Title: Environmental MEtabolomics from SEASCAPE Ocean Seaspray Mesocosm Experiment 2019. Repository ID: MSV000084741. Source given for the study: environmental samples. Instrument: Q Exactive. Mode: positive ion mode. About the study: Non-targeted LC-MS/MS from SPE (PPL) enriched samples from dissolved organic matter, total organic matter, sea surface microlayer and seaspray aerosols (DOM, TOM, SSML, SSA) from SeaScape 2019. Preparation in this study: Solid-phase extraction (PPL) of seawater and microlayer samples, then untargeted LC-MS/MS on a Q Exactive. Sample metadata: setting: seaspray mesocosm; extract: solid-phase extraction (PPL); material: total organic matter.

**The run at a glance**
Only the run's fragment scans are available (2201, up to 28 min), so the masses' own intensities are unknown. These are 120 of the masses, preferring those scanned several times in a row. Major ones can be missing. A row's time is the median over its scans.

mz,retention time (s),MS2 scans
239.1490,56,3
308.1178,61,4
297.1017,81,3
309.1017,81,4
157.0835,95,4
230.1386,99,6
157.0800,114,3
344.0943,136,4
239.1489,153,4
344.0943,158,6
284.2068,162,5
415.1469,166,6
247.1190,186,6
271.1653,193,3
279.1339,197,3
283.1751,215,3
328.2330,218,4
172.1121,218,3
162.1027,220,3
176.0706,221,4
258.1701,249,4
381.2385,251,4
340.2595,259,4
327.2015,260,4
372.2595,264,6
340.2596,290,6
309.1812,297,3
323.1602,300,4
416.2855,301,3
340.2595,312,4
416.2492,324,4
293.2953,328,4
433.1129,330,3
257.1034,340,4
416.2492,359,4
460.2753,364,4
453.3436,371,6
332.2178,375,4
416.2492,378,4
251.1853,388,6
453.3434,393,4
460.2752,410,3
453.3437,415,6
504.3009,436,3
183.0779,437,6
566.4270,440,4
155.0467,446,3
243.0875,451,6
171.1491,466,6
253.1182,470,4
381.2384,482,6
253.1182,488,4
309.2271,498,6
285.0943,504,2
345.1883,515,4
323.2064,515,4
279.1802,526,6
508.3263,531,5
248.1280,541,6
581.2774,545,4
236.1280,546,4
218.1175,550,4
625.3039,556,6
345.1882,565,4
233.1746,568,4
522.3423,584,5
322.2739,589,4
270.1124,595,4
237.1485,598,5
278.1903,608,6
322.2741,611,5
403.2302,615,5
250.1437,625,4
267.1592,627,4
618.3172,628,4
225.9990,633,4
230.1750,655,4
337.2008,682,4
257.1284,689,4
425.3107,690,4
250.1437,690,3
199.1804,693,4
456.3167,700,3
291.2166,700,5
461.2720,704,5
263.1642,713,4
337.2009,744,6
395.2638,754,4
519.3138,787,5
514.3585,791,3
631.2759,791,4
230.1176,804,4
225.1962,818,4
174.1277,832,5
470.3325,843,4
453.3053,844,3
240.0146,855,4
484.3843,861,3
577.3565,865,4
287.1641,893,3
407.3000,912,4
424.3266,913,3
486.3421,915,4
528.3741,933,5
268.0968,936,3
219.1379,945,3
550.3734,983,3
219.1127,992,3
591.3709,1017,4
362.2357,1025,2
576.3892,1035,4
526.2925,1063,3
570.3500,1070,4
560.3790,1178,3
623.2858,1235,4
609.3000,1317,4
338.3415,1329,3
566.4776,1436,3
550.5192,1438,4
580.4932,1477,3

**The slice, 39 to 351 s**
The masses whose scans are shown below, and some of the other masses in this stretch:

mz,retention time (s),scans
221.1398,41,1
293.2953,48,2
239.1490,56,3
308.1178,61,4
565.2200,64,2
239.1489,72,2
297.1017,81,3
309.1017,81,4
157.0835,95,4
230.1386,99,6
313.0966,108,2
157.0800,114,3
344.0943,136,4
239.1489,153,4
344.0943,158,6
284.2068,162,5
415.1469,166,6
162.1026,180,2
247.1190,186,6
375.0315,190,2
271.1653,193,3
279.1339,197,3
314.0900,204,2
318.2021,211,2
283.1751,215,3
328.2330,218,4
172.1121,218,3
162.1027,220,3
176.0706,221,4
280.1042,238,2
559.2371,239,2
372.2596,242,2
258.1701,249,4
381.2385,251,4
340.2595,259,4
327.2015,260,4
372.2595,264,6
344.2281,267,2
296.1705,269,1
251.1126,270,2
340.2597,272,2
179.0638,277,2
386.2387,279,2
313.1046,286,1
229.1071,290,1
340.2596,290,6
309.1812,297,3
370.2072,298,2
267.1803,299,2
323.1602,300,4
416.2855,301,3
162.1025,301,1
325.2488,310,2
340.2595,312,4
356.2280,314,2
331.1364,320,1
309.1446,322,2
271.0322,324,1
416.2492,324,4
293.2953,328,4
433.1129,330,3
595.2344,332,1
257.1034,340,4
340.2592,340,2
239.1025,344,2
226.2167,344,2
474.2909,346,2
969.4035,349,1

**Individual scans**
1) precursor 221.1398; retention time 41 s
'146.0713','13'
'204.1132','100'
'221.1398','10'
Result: Ion C11H17N4O+, likely [M+H]+ of C11H16N4O; structure open. Confidence 0.71.
Annotated peaks: m/z 146.0713 C8H8N3+ (C3H9NO lost) | m/z 204.1132 C11H14N3O+ (NH3 lost) | m/z 221.1398 C11H17N4O+ (precursor)

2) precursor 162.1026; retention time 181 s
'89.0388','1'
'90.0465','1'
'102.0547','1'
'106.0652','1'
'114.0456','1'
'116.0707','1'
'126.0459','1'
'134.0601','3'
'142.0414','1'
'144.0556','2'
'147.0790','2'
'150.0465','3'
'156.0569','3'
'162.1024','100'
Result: Small ions: 106.0652 C7H8N+, 89.0388 C7H5+.

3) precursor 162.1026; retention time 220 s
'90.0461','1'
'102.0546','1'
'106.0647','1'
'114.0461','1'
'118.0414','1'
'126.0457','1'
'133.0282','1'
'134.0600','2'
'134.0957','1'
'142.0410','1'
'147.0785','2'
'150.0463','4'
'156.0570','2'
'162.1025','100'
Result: Small ions: 106.0647 C7H8N+.

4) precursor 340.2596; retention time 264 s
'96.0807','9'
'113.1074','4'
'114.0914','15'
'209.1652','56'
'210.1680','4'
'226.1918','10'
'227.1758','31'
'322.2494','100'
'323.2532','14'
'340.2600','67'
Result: [M+H]+ of C18H33N3O3, probably O=C1CCCCCNC(=O)CCCCCNC(=O)CCCCCN1. Confidence 0.75. Class: Lactams.
Ranked candidates for C18H33N3O3 [M+H]+: O=C1CCCCCNC(=O)CCCCCNC(=O)CCCCCN1 (0.75) | other (0.25)
Annotated peaks: m/z 96.0807 C6H10N+ | m/z 113.1074 C6H13N2+ | m/z 114.0914 C6H12NO+ | m/z 209.1652 C12H21N2O+ | m/z 226.1918 C12H24N3O+ | m/z 227.1758 C12H23N2O2+ | m/z 322.2494 C18H32N3O2+ (H2O lost) | m/z 340.2600 C18H34N3O3+ (precursor)

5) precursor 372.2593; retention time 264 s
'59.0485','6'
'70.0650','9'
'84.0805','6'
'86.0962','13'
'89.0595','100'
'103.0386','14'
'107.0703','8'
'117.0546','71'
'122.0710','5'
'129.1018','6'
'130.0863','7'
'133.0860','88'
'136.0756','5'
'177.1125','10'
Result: Ion C16H38NO8+, likely [M+NH4]+ of C16H34O8; structure open. This scan alone may not settle the call. Confidence 0.86.
Ranked candidates for C16H34O8 [M+NH4]+: CCOCCOCCOCCOCCOCCOCCOCCO (0.10) | other (0.90)
Annotated peaks: m/z 59.0485 C3H7O+ | m/z 89.0595 C4H9O2+ | m/z 103.0386 C4H7O3+ | m/z 107.0703 C4H11O3+ | m/z 117.0546 C5H9O3+ | m/z 133.0860 C6H13O3+ | m/z 177.1125 C8H17O4+

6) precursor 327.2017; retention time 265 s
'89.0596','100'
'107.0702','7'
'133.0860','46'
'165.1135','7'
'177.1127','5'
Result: [M+H]+ of C14H30O8, probably heptaethylene glycol, OCCOCCOCCOCCOCCOCCOCCO. Confidence 0.89. Class: Organooxygen compounds.
Ranked candidates for C14H30O8 [M+H]+: heptaethylene glycol, OCCOCCOCCOCCOCCOCCOCCO (0.89) | other (0.11)
Annotated peaks: m/z 89.0596 C4H9O2+ (piece *CCOCCO) | m/z 107.0702 C4H11O3+ (piece *OCCOCCO) | m/z 133.0860 C6H13O3+ (piece *CCOCCOCCO) | m/z 177.1127 C8H17O4+ (piece *CCOCCOCCOCCO)

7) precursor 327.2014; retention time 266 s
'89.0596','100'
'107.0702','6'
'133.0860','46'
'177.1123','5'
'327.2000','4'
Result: Best structure, with high confidence: heptaethylene glycol, OCCOCCOCCOCCOCCOCCOCCO (C14H30O8, [M+H]+). Confidence 0.91. Class: Organooxygen compounds.
Ranked candidates for C14H30O8 [M+H]+: heptaethylene glycol, OCCOCCOCCOCCOCCOCCOCCO (0.91) | other (0.09)
Annotated peaks: m/z 89.0596 C4H9O2+ (piece *CCOCCO) | m/z 107.0702 C4H11O3+ (piece *OCCOCCO) | m/z 133.0860 C6H13O3+ (piece *CCOCCOCCO) | m/z 177.1123 C8H17O4+ (piece *CCOCCOCCOCCO) | m/z 327.2000 C14H31O8+ (precursor)

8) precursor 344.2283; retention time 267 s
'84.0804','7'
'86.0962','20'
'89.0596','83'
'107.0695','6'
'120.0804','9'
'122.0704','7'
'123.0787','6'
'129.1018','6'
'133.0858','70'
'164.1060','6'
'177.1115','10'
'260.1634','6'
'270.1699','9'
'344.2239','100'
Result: Small ions: 133.0858 C6H13O3+, 129.1018 C6H13N2O+, 120.0804 C8H10N+, 89.0596 C4H9O2+, 86.0962 C5H12N+, 84.0804 C5H10N+. Often a marker: 133.0858 (polyethylene glycol unit), 89.0596 (polyethylene glycol unit), 86.0962 (leucine or isoleucine immonium); isomers are possible.

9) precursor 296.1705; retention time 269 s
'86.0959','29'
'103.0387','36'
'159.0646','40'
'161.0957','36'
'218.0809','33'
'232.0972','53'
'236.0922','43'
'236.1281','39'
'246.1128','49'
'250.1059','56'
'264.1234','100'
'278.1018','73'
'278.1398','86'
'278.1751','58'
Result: Tentative composition C12H26NO7+. The call may need more than this one scan.

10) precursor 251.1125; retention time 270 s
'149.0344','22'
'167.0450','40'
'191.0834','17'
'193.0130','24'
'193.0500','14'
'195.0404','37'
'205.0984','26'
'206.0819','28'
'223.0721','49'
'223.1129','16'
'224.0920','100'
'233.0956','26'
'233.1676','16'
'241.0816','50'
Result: Unassigned.

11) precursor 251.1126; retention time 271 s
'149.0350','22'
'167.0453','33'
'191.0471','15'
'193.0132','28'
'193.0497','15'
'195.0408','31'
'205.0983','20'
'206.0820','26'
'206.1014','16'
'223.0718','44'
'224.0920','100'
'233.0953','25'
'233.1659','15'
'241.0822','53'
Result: Unassigned.

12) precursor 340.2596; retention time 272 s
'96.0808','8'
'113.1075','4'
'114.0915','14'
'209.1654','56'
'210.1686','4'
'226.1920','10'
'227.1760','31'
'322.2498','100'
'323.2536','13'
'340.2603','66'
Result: [M+H]+ of C18H33N3O3, probably O=C1CCCCCNC(=O)CCCCCNC(=O)CCCCCN1. Confidence 0.75. Class: Lactams.
Ranked candidates for C18H33N3O3 [M+H]+: O=C1CCCCCNC(=O)CCCCCNC(=O)CCCCCN1 (0.75) | other (0.25)
Annotated peaks: m/z 96.0808 C6H10N+ | m/z 113.1075 C6H13N2+ | m/z 114.0915 C6H12NO+ | m/z 209.1654 C12H21N2O+ | m/z 226.1920 C12H24N3O+ | m/z 227.1760 C12H23N2O2+ | m/z 322.2498 C18H32N3O2+ (H2O lost) | m/z 340.2603 C18H34N3O3+ (precursor)

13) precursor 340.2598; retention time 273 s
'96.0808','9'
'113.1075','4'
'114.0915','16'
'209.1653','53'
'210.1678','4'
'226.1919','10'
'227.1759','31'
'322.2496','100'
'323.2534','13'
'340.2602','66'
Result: [M+H]+ of C18H33N3O3, probably O=C1CCCCCNC(=O)CCCCCNC(=O)CCCCCN1. Confidence 0.75. Class: Lactams.
Ranked candidates for C18H33N3O3 [M+H]+: O=C1CCCCCNC(=O)CCCCCNC(=O)CCCCCN1 (0.75) | other (0.25)
Annotated peaks: m/z 96.0808 C6H10N+ | m/z 113.1075 C6H13N2+ | m/z 114.0915 C6H12NO+ | m/z 209.1653 C12H21N2O+ | m/z 226.1919 C12H24N3O+ | m/z 227.1759 C12H23N2O2+ | m/z 322.2496 C18H32N3O2+ (H2O lost) | m/z 340.2602 C18H34N3O3+ (precursor)

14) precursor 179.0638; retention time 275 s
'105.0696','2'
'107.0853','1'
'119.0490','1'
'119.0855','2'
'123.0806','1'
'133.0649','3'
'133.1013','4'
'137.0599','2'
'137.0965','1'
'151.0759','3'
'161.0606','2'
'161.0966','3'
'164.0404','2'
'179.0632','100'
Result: Small ions: 119.0855 C9H11+, 105.0696 C8H9+.

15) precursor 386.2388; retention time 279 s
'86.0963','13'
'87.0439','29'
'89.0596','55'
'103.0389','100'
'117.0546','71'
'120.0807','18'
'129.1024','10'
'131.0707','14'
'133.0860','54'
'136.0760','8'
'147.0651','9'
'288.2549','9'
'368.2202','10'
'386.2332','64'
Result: Small ions: 147.0651 C6H11O4+, 136.0760 C8H10NO+, 133.0860 C6H13O3+, 131.0707 C6H11O3+, 129.1024 C6H13N2O+, 120.0807 C8H10N+, 117.0546 C5H9O3+, 103.0389 C4H7O3+, 89.0596 C4H9O2+, 87.0439 C4H7O2+, 86.0963 C5H12N+. Often a marker: 133.0860 (polyethylene glycol unit), 120.0807 (phenylalanine immonium), 89.0596 (polyethylene glycol unit); isomers are possible. Formula candidates: C16H36NO9+ 0.14.

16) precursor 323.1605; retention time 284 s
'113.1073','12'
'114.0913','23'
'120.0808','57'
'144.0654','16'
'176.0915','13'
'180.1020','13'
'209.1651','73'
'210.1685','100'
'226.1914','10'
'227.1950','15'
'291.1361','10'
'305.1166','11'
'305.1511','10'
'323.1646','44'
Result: The ion is C16H23N2O5+. Confidence 0.99. Class: Carboxylic acids and derivatives.
Annotated peaks: m/z 113.1073 C6H13N2+ | m/z 114.0913 C6H12NO+ | m/z 120.0808 C8H10N+ | m/z 144.0654 C6H10NO3+ | m/z 176.0915 C7H14NO4+ | m/z 180.1020 C10H14NO2+ | m/z 209.1651 C12H21N2O+

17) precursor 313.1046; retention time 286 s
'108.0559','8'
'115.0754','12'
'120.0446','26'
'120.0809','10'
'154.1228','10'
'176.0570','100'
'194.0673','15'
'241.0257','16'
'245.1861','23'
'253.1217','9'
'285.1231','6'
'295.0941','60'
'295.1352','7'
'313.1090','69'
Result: Neutral losses: H2O to 295.0941. Formula candidates: C14H13N6O3+ 0.59. The first would be C14H12N6O3 as [M+H]+. Assuming C14H13N6O3+: peaks explained: 295.0941 C14H11N6O2+, 194.0673 C7H8N5O2+, 176.0570 C7H6N5O+, 120.0809 C8H10N+, 120.0446 C7H6NO+, 108.0559 C5H6N3+. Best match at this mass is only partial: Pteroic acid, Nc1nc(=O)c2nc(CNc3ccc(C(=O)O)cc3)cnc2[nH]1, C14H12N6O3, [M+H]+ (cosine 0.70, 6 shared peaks).

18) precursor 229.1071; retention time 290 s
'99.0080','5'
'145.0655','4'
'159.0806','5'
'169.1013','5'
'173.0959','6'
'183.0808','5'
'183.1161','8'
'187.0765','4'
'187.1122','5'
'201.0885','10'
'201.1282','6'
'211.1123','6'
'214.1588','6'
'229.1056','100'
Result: Small ions: 99.0080 C4H3O3+.

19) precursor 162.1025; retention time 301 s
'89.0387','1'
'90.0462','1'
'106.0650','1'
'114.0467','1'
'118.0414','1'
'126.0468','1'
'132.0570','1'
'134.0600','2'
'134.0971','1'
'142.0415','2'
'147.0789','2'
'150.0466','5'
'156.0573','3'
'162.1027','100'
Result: Small ions: 106.0650 C7H8N+, 89.0387 C7H5+.

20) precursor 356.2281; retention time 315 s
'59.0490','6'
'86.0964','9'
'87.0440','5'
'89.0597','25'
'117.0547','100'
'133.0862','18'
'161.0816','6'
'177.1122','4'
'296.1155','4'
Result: Ion C15H34NO8+, likely [M+NH4]+ of C15H30O8; structure open. Confidence 0.95. Class: Carboxylic acids and derivatives.
Ranked candidates for C15H30O8 [M+NH4]+: CCOCCOCCOCCOCCOCCOCC(=O)OC (0.44) | CCOC(=O)CCOCCOCCOCCOCCOCCO (0.03) | other (0.53)
Annotated peaks: m/z 59.0490 C3H7O+ | m/z 87.0440 C4H7O2+ | m/z 89.0597 C4H9O2+ | m/z 117.0547 C5H9O3+ | m/z 133.0862 C6H13O3+ | m/z 161.0816 C7H13O4+ | m/z 177.1122 C8H17O4+

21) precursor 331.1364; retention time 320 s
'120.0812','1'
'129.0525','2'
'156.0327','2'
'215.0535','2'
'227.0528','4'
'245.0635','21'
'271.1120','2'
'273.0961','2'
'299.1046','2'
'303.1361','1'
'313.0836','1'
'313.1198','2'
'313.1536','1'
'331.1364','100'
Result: Ion C13H24NaO8+, likely [M+Na]+ of C13H24O8; structure open. Confidence 0.92.
Annotated peaks: m/z 129.0525 C4H10NaO3+ | m/z 215.0535 C7H12NaO6+ | m/z 227.0528 C8H12NaO6+ | m/z 245.0635 C8H14NaO7+ (C5H10O lost) | m/z 331.1364 C13H24NaO8+ (precursor)

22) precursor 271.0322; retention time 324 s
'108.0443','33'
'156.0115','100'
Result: C9H10N4O2S2, seen as [M+H]+. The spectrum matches sulfamethizole, Cc1nnc(NS(=O)(=O)c2ccc(N)cc2)s1 (MSI level 2).
Annotated peaks: m/z 108.0443 C6H6NO+ | m/z 156.0115 C6H6NO2S+ (piece *S(=O)(=O)c1ccc(N)cc1)

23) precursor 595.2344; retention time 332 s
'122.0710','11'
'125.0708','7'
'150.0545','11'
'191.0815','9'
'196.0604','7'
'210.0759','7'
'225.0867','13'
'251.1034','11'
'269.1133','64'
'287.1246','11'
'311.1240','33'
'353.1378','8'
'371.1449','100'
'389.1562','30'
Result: Small ions: 150.0545 C8H8NO2+, 125.0708 C6H9N2O+, 122.0710 C6H8N3+.

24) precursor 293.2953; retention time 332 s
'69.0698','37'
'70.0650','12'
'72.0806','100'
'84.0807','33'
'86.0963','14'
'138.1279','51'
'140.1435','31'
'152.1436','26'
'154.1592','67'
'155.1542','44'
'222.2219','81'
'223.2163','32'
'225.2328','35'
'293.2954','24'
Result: The ion is C19H37N2+. Confidence 0.99.
Annotated peaks: m/z 69.0698 C5H9+ | m/z 70.0650 C4H8N+ | m/z 72.0806 C4H10N+ | m/z 84.0807 C5H10N+ | m/z 86.0963 C5H12N+ | m/z 138.1279 C9H16N+ | m/z 140.1435 C9H18N+ | m/z 152.1436 C10H18N+ | m/z 154.1592 C10H20N+ | m/z 155.1542 C9H19N2+ | m/z 222.2219 C15H28N+ (C4H9N lost) | m/z 223.2163 C14H27N2+ (C5H10 lost) | m/z 225.2328 C14H29N2+ (C5H8 lost) | m/z 293.2954 C19H37N2+ (precursor)

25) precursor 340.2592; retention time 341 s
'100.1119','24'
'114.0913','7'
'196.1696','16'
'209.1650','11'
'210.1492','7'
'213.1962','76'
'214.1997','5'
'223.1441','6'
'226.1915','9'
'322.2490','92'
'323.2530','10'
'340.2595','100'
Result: Ion C18H34N3O3+, likely [M+H]+ of C18H33N3O3; structure open. Confidence 0.90.
Ranked candidates for C18H33N3O3 [M+H]+: O=C1CCCCCNC(=O)CCCCC(=O)NCCCCCCN1 (in silico) (0.17) | O=C1CCCCCNC(=O)CCCCCNC(=O)CCCCCN1 (0.12) | other (0.71)
Annotated peaks: m/z 100.1119 C6H14N+ | m/z 114.0913 C6H12NO+ | m/z 196.1696 C12H22NO+ | m/z 209.1650 C12H21N2O+ | m/z 210.1492 C12H20NO2+ | m/z 213.1962 C12H25N2O+ | m/z 223.1441 C12H19N2O2+ | m/z 226.1915 C12H24N3O+ | m/z 322.2490 C18H32N3O2+ (H2O lost) | m/z 340.2595 C18H34N3O3+ (precursor)

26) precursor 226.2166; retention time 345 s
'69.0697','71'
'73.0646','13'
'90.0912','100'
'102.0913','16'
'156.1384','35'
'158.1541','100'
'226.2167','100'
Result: Ion C14H28NO+, likely [M+H]+ of C14H27NO; structure open. Confidence 0.89.
Annotated peaks: m/z 69.0697 C5H9+ | m/z 73.0646 C4H9O+ | m/z 90.0912 C4H12NO+ | m/z 102.0913 C5H12NO+ | m/z 156.1384 C9H18NO+ (C5H10 lost) | m/z 158.1541 C9H20NO+ (C5H8 lost) | m/z 226.2167 C14H28NO+ (precursor)

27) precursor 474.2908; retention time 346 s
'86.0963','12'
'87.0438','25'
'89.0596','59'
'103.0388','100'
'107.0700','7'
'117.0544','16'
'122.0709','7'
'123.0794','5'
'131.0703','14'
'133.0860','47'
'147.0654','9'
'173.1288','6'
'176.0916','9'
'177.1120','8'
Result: Ion C20H44NO11+, likely [M+NH4]+ of C20H40O11; structure open. Confidence 0.94.
Ranked candidates for C20H40O11 [M+NH4]+: CCOC(=O)COCCOCCOCCOCCOCCOCCOCCOCCO (in silico) (0.19) | other (0.81)
Annotated peaks: m/z 87.0438 C4H7O2+ | m/z 89.0596 C4H9O2+ | m/z 103.0388 C4H7O3+ | m/z 107.0700 C4H11O3+ | m/z 117.0544 C5H9O3+ | m/z 131.0703 C6H11O3+ | m/z 133.0860 C6H13O3+ | m/z 147.0654 C6H11O4+ | m/z 176.0916 C7H14NO4+ | m/z 177.1120 C8H17O4+

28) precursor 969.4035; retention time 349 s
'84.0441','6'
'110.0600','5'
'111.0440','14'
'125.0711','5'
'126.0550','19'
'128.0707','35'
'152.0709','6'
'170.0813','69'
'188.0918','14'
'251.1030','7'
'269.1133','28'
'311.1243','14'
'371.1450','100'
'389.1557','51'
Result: Small ions: 170.0813 C8H12NO3+, 152.0709 C8H10NO2+, 128.0707 C6H10NO2+, 126.0550 C6H8NO2+, 111.0440 C6H7O2+, 84.0441 C4H6NO+.

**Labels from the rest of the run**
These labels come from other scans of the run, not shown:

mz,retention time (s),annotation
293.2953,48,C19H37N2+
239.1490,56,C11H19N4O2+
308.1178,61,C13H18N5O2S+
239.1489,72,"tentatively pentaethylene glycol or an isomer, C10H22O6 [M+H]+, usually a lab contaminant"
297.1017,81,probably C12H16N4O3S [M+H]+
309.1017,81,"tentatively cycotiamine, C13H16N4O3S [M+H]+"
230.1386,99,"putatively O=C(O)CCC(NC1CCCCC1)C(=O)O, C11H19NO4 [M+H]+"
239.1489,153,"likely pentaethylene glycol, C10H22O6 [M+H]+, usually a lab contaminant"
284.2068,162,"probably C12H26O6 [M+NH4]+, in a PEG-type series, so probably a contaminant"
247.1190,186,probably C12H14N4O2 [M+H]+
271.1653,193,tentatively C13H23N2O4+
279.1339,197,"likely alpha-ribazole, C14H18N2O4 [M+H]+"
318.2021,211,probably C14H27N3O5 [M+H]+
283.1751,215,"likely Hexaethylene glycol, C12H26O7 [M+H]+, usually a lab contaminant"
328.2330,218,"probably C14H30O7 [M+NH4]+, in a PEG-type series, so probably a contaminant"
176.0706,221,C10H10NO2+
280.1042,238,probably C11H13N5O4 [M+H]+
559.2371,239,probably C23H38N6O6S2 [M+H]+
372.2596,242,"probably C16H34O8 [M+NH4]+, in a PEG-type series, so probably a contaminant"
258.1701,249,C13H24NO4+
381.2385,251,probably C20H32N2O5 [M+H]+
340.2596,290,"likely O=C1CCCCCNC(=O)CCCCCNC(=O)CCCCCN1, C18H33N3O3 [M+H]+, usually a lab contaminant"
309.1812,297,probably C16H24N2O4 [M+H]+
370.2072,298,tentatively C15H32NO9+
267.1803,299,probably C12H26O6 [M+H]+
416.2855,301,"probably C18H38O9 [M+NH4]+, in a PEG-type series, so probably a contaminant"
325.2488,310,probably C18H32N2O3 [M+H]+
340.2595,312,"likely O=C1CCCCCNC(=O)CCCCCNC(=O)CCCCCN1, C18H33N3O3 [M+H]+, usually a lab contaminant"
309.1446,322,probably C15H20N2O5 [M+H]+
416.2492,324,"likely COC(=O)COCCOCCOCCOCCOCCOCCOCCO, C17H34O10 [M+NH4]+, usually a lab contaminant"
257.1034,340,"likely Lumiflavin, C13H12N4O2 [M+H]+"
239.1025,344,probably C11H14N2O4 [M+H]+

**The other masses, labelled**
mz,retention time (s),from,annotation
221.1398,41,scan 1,probably C11H16N4O [M+H]+
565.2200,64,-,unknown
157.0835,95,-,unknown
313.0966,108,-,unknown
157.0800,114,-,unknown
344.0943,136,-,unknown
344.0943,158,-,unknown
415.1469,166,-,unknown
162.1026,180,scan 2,unknown
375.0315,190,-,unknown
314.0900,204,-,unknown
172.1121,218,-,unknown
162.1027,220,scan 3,unknown
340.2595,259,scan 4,"likely O=C1CCCCCNC(=O)CCCCCNC(=O)CCCCCN1, C18H33N3O3 [M+H]+, usually a lab contaminant"
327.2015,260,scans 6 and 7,"likely heptaethylene glycol, C14H30O8 [M+H]+, usually a lab contaminant"
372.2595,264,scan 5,"probably C16H34O8 [M+NH4]+, in a PEG-type series, so probably a contaminant"
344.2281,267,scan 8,unknown
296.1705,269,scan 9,tentatively C12H26NO7+
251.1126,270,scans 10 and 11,unknown
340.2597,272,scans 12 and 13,"likely O=C1CCCCCNC(=O)CCCCCNC(=O)CCCCCN1, C18H33N3O3 [M+H]+, usually a lab contaminant"
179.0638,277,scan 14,unknown
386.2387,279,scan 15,unknown
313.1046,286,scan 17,unknown
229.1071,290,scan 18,unknown
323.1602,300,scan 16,C16H23N2O5+
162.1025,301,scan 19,unknown
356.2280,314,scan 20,"probably C15H30O8 [M+NH4]+, in a PEG-type series, so probably a contaminant"
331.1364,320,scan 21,probably C13H24O8 [M+Na]+
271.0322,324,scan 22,"putatively sulfamethizole, C9H10N4O2S2 [M+H]+, often an added standard"
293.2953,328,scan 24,C19H37N2+
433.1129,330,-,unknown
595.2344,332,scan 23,unknown
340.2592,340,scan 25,probably C18H33N3O3 [M+H]+
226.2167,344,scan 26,probably C14H27NO [M+H]+
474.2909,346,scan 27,probably C20H40O11 [M+NH4]+
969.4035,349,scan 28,unknown